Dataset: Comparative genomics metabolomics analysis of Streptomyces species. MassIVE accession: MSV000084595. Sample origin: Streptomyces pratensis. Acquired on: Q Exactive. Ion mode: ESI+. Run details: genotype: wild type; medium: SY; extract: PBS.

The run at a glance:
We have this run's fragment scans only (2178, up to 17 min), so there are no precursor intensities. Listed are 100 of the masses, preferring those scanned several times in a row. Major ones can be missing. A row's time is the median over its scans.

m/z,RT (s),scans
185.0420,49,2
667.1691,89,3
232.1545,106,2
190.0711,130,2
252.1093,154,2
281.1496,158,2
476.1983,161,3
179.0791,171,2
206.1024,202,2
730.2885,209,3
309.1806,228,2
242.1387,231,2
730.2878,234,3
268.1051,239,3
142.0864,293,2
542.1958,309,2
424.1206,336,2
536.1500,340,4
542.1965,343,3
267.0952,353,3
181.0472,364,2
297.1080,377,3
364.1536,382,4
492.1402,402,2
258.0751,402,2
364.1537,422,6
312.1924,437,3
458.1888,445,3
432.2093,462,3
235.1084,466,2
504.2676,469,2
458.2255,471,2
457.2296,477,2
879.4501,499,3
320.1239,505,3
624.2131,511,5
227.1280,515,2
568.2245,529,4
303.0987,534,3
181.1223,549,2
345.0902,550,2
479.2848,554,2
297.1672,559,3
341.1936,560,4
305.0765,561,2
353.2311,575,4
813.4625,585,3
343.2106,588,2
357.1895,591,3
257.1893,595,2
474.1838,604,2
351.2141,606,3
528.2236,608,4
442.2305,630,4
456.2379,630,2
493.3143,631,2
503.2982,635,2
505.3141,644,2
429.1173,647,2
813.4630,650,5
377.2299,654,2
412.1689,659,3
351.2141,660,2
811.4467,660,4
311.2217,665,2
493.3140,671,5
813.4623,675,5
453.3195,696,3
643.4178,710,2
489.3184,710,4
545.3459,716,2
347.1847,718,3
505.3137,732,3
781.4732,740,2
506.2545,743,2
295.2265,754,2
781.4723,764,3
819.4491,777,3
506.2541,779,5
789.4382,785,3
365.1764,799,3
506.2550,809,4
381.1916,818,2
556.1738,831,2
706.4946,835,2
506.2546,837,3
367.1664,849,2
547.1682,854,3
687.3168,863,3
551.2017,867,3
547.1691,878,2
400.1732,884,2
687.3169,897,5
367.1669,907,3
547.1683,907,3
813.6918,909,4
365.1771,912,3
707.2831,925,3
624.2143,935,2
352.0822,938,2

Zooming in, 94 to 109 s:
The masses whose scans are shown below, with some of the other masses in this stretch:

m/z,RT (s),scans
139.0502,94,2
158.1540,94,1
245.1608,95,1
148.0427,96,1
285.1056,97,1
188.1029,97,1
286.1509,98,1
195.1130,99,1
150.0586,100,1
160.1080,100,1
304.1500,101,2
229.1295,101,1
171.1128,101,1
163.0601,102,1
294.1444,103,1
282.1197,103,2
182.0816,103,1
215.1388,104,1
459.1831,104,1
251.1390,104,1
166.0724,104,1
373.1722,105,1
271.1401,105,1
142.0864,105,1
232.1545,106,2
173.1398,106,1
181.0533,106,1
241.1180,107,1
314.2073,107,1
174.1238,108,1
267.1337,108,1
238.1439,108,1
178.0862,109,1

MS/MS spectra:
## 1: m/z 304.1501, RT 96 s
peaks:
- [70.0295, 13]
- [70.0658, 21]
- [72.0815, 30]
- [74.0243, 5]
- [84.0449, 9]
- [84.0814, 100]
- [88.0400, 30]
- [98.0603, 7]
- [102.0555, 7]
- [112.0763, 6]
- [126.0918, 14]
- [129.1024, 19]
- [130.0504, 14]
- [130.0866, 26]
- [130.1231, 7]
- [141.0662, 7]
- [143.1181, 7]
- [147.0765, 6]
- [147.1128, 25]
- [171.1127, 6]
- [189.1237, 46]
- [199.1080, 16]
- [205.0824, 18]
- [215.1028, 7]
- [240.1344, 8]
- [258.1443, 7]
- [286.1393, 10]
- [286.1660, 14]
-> Neutral losses: H2O to 286.1393. Likely formula C12H21N3O6 ([M+H]+, ion C12H22N3O6+). A better scan would help confirm this.

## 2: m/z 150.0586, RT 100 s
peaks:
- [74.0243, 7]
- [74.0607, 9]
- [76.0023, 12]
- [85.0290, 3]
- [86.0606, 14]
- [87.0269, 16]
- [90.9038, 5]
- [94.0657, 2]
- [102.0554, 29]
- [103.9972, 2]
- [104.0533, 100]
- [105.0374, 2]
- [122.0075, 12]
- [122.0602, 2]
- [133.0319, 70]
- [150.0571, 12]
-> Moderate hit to Methionine, CSCCC(N)C(=O)O; C5H11NO2S as [M+H]+. The formula is firmer than the structure.

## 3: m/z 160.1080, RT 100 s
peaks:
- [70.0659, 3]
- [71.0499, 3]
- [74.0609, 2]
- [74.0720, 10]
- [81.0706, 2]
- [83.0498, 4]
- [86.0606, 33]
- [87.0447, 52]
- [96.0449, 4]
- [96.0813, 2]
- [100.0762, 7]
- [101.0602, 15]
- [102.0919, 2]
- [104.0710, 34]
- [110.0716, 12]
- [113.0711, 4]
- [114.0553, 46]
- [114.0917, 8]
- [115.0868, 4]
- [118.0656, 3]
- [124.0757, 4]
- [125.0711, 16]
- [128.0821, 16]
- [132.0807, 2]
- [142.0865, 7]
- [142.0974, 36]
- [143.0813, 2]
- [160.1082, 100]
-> Likely formula C6H13N3O2 ([M+H]+, ion C6H14N3O2+). Class: Carboxylic acids and derivatives.
Possible structures for C6H13N3O2 [M+H]+ (probability): 4-[(N'-methylcarbamimidoyl)amino]butanoic acid, CN=C(N)NCCCC(=O)O: 48% | none of these: 52%

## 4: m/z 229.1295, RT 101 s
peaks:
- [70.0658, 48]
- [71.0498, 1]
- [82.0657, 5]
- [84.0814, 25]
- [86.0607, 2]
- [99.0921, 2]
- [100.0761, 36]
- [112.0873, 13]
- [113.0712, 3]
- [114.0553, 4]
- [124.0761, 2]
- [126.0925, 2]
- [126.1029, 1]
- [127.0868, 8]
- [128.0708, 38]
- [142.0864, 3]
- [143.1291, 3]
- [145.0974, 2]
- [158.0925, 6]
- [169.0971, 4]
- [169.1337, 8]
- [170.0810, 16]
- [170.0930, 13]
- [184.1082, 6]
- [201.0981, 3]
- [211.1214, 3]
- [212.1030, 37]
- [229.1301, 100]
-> Likely formula C9H16N4O3 ([M+H]+, ion C9H17N4O3+).

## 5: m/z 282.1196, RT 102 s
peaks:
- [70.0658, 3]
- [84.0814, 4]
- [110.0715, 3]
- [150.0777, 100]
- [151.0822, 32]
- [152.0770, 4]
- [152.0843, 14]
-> Composition C11H16N5O4+; not identified further.

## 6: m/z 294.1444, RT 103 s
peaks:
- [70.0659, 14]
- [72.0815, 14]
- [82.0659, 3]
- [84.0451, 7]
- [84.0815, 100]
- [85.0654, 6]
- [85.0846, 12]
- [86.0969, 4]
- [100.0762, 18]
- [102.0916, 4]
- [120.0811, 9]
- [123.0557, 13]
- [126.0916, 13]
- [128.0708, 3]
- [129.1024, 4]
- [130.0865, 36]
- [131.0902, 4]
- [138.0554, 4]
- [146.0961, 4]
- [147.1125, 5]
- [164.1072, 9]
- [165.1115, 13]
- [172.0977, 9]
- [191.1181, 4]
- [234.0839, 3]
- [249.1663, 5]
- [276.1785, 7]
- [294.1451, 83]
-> Ion formula probably C14H20N3O4+.

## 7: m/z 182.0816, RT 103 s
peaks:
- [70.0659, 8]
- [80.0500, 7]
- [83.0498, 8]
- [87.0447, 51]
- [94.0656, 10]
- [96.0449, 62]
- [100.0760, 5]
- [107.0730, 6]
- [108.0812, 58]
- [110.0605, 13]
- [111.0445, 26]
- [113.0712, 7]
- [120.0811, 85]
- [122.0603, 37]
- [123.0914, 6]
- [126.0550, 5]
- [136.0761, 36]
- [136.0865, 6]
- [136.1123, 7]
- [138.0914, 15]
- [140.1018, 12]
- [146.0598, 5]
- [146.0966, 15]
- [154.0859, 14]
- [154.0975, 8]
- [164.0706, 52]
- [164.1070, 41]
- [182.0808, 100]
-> Likely formula C9H11NO3 ([M+H]+, ion C9H12NO3+).

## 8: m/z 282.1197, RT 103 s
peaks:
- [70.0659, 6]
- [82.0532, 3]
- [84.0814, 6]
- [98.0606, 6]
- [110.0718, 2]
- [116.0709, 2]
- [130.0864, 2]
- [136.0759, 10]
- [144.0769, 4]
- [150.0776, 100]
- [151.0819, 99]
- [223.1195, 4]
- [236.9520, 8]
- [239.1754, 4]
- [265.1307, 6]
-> Composition C11H16N5O4+; not identified further. Class: Purine nucleosides.

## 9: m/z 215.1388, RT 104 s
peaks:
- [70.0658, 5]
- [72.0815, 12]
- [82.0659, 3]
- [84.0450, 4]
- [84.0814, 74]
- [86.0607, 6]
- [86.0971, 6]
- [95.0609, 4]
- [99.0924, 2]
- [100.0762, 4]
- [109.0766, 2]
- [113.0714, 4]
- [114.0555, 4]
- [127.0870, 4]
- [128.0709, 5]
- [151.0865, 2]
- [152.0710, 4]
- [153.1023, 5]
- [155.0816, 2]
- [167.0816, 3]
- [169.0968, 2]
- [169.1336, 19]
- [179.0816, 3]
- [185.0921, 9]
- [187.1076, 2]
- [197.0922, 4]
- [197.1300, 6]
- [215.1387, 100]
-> Composition C10H19N2O3+; not identified further.

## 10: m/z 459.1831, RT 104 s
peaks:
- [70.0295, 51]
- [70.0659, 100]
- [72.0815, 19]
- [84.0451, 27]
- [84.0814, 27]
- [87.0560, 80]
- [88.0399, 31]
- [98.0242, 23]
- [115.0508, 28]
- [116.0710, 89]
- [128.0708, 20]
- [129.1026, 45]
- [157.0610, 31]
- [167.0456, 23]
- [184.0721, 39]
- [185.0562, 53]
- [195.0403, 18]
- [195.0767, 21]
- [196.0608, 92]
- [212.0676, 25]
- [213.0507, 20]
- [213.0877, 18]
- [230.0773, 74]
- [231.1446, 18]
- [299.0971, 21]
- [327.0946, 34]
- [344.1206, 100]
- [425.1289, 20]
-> Low-mass fragments fit 157.0610 C6H9N2O3+, 129.1026 C6H13N2O+, 116.0710 C5H10NO2+, 88.0399 C3H6NO2+, 87.0560 C3H7N2O+. Formula: undetermined. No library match.

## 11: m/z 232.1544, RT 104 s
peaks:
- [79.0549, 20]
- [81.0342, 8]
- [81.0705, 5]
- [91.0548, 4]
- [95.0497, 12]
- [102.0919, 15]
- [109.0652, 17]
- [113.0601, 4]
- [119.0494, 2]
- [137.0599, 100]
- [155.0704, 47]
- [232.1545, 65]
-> Composition C11H22NO4+; not identified further.

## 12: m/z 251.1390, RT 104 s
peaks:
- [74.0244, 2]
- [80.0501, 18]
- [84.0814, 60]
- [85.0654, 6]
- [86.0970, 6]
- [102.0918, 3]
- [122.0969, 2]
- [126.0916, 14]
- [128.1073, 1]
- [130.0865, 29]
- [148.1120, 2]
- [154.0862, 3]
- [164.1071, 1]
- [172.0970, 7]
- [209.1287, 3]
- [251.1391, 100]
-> Likely formula C13H19N2O3 ([M]+, ion C13H19N2O3+).
Possible structures for C13H19N2O3 [M]+ (probability): CC(=O)NC(CCCC[n+]1ccccc1)C(=O)O (in silico): 24% | none of these: 76%

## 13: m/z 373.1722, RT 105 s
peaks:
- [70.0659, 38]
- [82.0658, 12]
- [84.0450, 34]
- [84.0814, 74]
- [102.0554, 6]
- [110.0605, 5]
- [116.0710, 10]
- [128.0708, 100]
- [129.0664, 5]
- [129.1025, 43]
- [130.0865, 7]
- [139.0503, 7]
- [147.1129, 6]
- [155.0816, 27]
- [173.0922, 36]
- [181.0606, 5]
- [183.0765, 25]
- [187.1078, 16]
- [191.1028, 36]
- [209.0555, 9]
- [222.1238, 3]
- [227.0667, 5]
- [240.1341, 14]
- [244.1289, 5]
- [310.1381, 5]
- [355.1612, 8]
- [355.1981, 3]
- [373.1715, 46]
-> Ion formula probably C15H25N4O7+.

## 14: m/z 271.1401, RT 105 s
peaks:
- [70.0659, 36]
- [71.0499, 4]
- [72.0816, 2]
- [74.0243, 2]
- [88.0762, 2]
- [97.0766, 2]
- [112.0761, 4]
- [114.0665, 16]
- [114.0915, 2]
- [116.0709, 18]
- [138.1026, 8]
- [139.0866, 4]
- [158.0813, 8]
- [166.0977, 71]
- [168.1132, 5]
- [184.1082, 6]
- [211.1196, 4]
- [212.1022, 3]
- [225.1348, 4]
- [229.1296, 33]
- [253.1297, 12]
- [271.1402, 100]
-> Likely formula C11H18N4O4 ([M+H]+, ion C11H19N4O4+).
Possible structures for C11H18N4O4 [M+H]+ (probability): CC(=O)NC(CCCN=C1NC(=O)C(C)N1)C(=O)O (in silico): 20% | none of these: 80%

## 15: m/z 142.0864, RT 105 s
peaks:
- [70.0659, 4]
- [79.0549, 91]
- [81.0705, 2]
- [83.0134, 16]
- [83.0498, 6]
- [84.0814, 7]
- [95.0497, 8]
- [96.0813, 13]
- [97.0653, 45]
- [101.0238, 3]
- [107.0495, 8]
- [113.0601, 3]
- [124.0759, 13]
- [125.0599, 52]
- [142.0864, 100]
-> Composition C7H12NO2+; not identified further.

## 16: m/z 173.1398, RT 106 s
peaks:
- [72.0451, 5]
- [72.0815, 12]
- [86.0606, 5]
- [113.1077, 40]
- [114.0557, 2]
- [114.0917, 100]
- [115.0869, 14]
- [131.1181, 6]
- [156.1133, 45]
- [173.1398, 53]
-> Level 3: C7H16N4O | [M+H]+ | Acetylagmatine or isomer | CC(=O)NCCCCN=C(N)N

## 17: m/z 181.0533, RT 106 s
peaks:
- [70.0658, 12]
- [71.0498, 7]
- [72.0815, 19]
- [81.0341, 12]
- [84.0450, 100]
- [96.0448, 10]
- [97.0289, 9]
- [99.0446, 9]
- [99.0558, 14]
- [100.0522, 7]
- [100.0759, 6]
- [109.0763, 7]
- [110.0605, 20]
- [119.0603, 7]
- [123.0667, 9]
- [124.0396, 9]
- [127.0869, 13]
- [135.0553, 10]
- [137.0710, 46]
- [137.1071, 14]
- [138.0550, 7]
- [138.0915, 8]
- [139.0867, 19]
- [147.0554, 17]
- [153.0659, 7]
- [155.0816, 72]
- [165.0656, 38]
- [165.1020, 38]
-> Low-mass fragments fit 123.0667 C5H7N4+, 119.0603 C7H7N2+, 71.0498 C4H7O+. Formula: undetermined. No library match.

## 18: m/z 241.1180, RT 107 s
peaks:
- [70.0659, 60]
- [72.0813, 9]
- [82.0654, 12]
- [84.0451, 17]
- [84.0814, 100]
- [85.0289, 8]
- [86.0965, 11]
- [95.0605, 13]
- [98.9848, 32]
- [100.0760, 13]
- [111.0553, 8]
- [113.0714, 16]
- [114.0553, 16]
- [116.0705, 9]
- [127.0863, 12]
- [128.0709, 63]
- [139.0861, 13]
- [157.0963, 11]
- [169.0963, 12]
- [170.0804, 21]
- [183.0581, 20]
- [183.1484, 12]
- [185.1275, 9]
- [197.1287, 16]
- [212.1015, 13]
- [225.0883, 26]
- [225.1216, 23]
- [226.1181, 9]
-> Neutral losses: CO2 to 197.1287, C6H10O4 to 95.0605. Ion formula probably C11H17N2O4+.

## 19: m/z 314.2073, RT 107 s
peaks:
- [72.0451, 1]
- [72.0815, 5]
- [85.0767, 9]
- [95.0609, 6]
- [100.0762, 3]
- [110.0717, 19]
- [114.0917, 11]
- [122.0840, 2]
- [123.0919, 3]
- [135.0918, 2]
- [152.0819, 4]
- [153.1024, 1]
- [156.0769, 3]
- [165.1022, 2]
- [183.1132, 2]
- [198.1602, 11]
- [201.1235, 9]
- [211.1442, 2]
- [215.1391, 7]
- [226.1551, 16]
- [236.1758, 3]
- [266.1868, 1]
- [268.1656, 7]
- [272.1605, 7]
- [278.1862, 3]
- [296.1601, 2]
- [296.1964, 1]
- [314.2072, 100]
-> Neutral losses: 2 H2O to 278.1862, C3H6 to 272.1605, C2H6O to 268.1656. Ion formula probably C15H28N3O4+. This spectrum alone may not be enough to confirm it.

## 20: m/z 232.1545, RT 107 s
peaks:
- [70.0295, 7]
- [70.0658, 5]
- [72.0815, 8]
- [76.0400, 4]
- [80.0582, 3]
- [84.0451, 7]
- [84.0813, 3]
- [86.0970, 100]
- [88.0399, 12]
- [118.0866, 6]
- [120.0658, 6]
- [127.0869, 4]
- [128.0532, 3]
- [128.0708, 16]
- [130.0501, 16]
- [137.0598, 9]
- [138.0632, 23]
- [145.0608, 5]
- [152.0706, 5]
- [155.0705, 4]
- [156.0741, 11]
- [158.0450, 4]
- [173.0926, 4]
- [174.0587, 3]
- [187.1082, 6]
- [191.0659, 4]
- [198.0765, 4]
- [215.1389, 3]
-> Assigned product ions: 130.0501 C5H8NO3+, 128.0708 C6H10NO2+, 86.0970 C5H12N+. Composition C11H22NO4+; not identified further. Class: Carboxylic acids and derivatives.

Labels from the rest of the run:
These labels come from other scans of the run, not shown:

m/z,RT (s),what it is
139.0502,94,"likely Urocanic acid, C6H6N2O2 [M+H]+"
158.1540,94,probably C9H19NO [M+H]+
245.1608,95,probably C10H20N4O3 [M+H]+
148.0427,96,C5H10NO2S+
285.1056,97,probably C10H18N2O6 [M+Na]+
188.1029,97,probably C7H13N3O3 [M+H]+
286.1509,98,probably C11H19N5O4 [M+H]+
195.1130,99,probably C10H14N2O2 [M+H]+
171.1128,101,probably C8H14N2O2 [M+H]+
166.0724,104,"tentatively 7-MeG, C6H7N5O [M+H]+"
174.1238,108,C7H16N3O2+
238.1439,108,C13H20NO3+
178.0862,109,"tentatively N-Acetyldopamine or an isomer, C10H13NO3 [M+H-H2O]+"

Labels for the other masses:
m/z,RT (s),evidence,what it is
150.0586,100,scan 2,"tentatively Methionine or an isomer, C5H11NO2S [M+H]+"
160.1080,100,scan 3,probably C6H13N3O2 [M+H]+
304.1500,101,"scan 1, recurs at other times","probably C12H21N3O6 [M+H]+ (perhaps background, or a peak's tail)"
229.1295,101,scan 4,probably C9H16N4O3 [M+H]+
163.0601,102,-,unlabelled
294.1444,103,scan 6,tentatively C14H20N3O4+
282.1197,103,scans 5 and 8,C11H16N5O4+
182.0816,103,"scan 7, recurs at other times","probably C9H11NO3 [M+H]+ (perhaps background, or a peak's tail)"
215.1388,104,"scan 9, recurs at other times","C10H19N2O3+ (perhaps background, or a peak's tail)"
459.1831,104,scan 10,unlabelled
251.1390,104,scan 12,probably C13H19N2O3 [M]+
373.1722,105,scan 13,tentatively C15H25N4O7+
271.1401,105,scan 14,probably C11H18N4O4 [M+H]+
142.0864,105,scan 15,C7H12NO2+
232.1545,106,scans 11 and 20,C11H22NO4+
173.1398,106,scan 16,"tentatively Acetylagmatine or an isomer, C7H16N4O [M+H]+"
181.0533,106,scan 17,unlabelled
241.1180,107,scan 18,tentatively C11H17N2O4+
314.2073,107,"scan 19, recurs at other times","tentatively C15H28N3O4+ (perhaps background, or a peak's tail)"
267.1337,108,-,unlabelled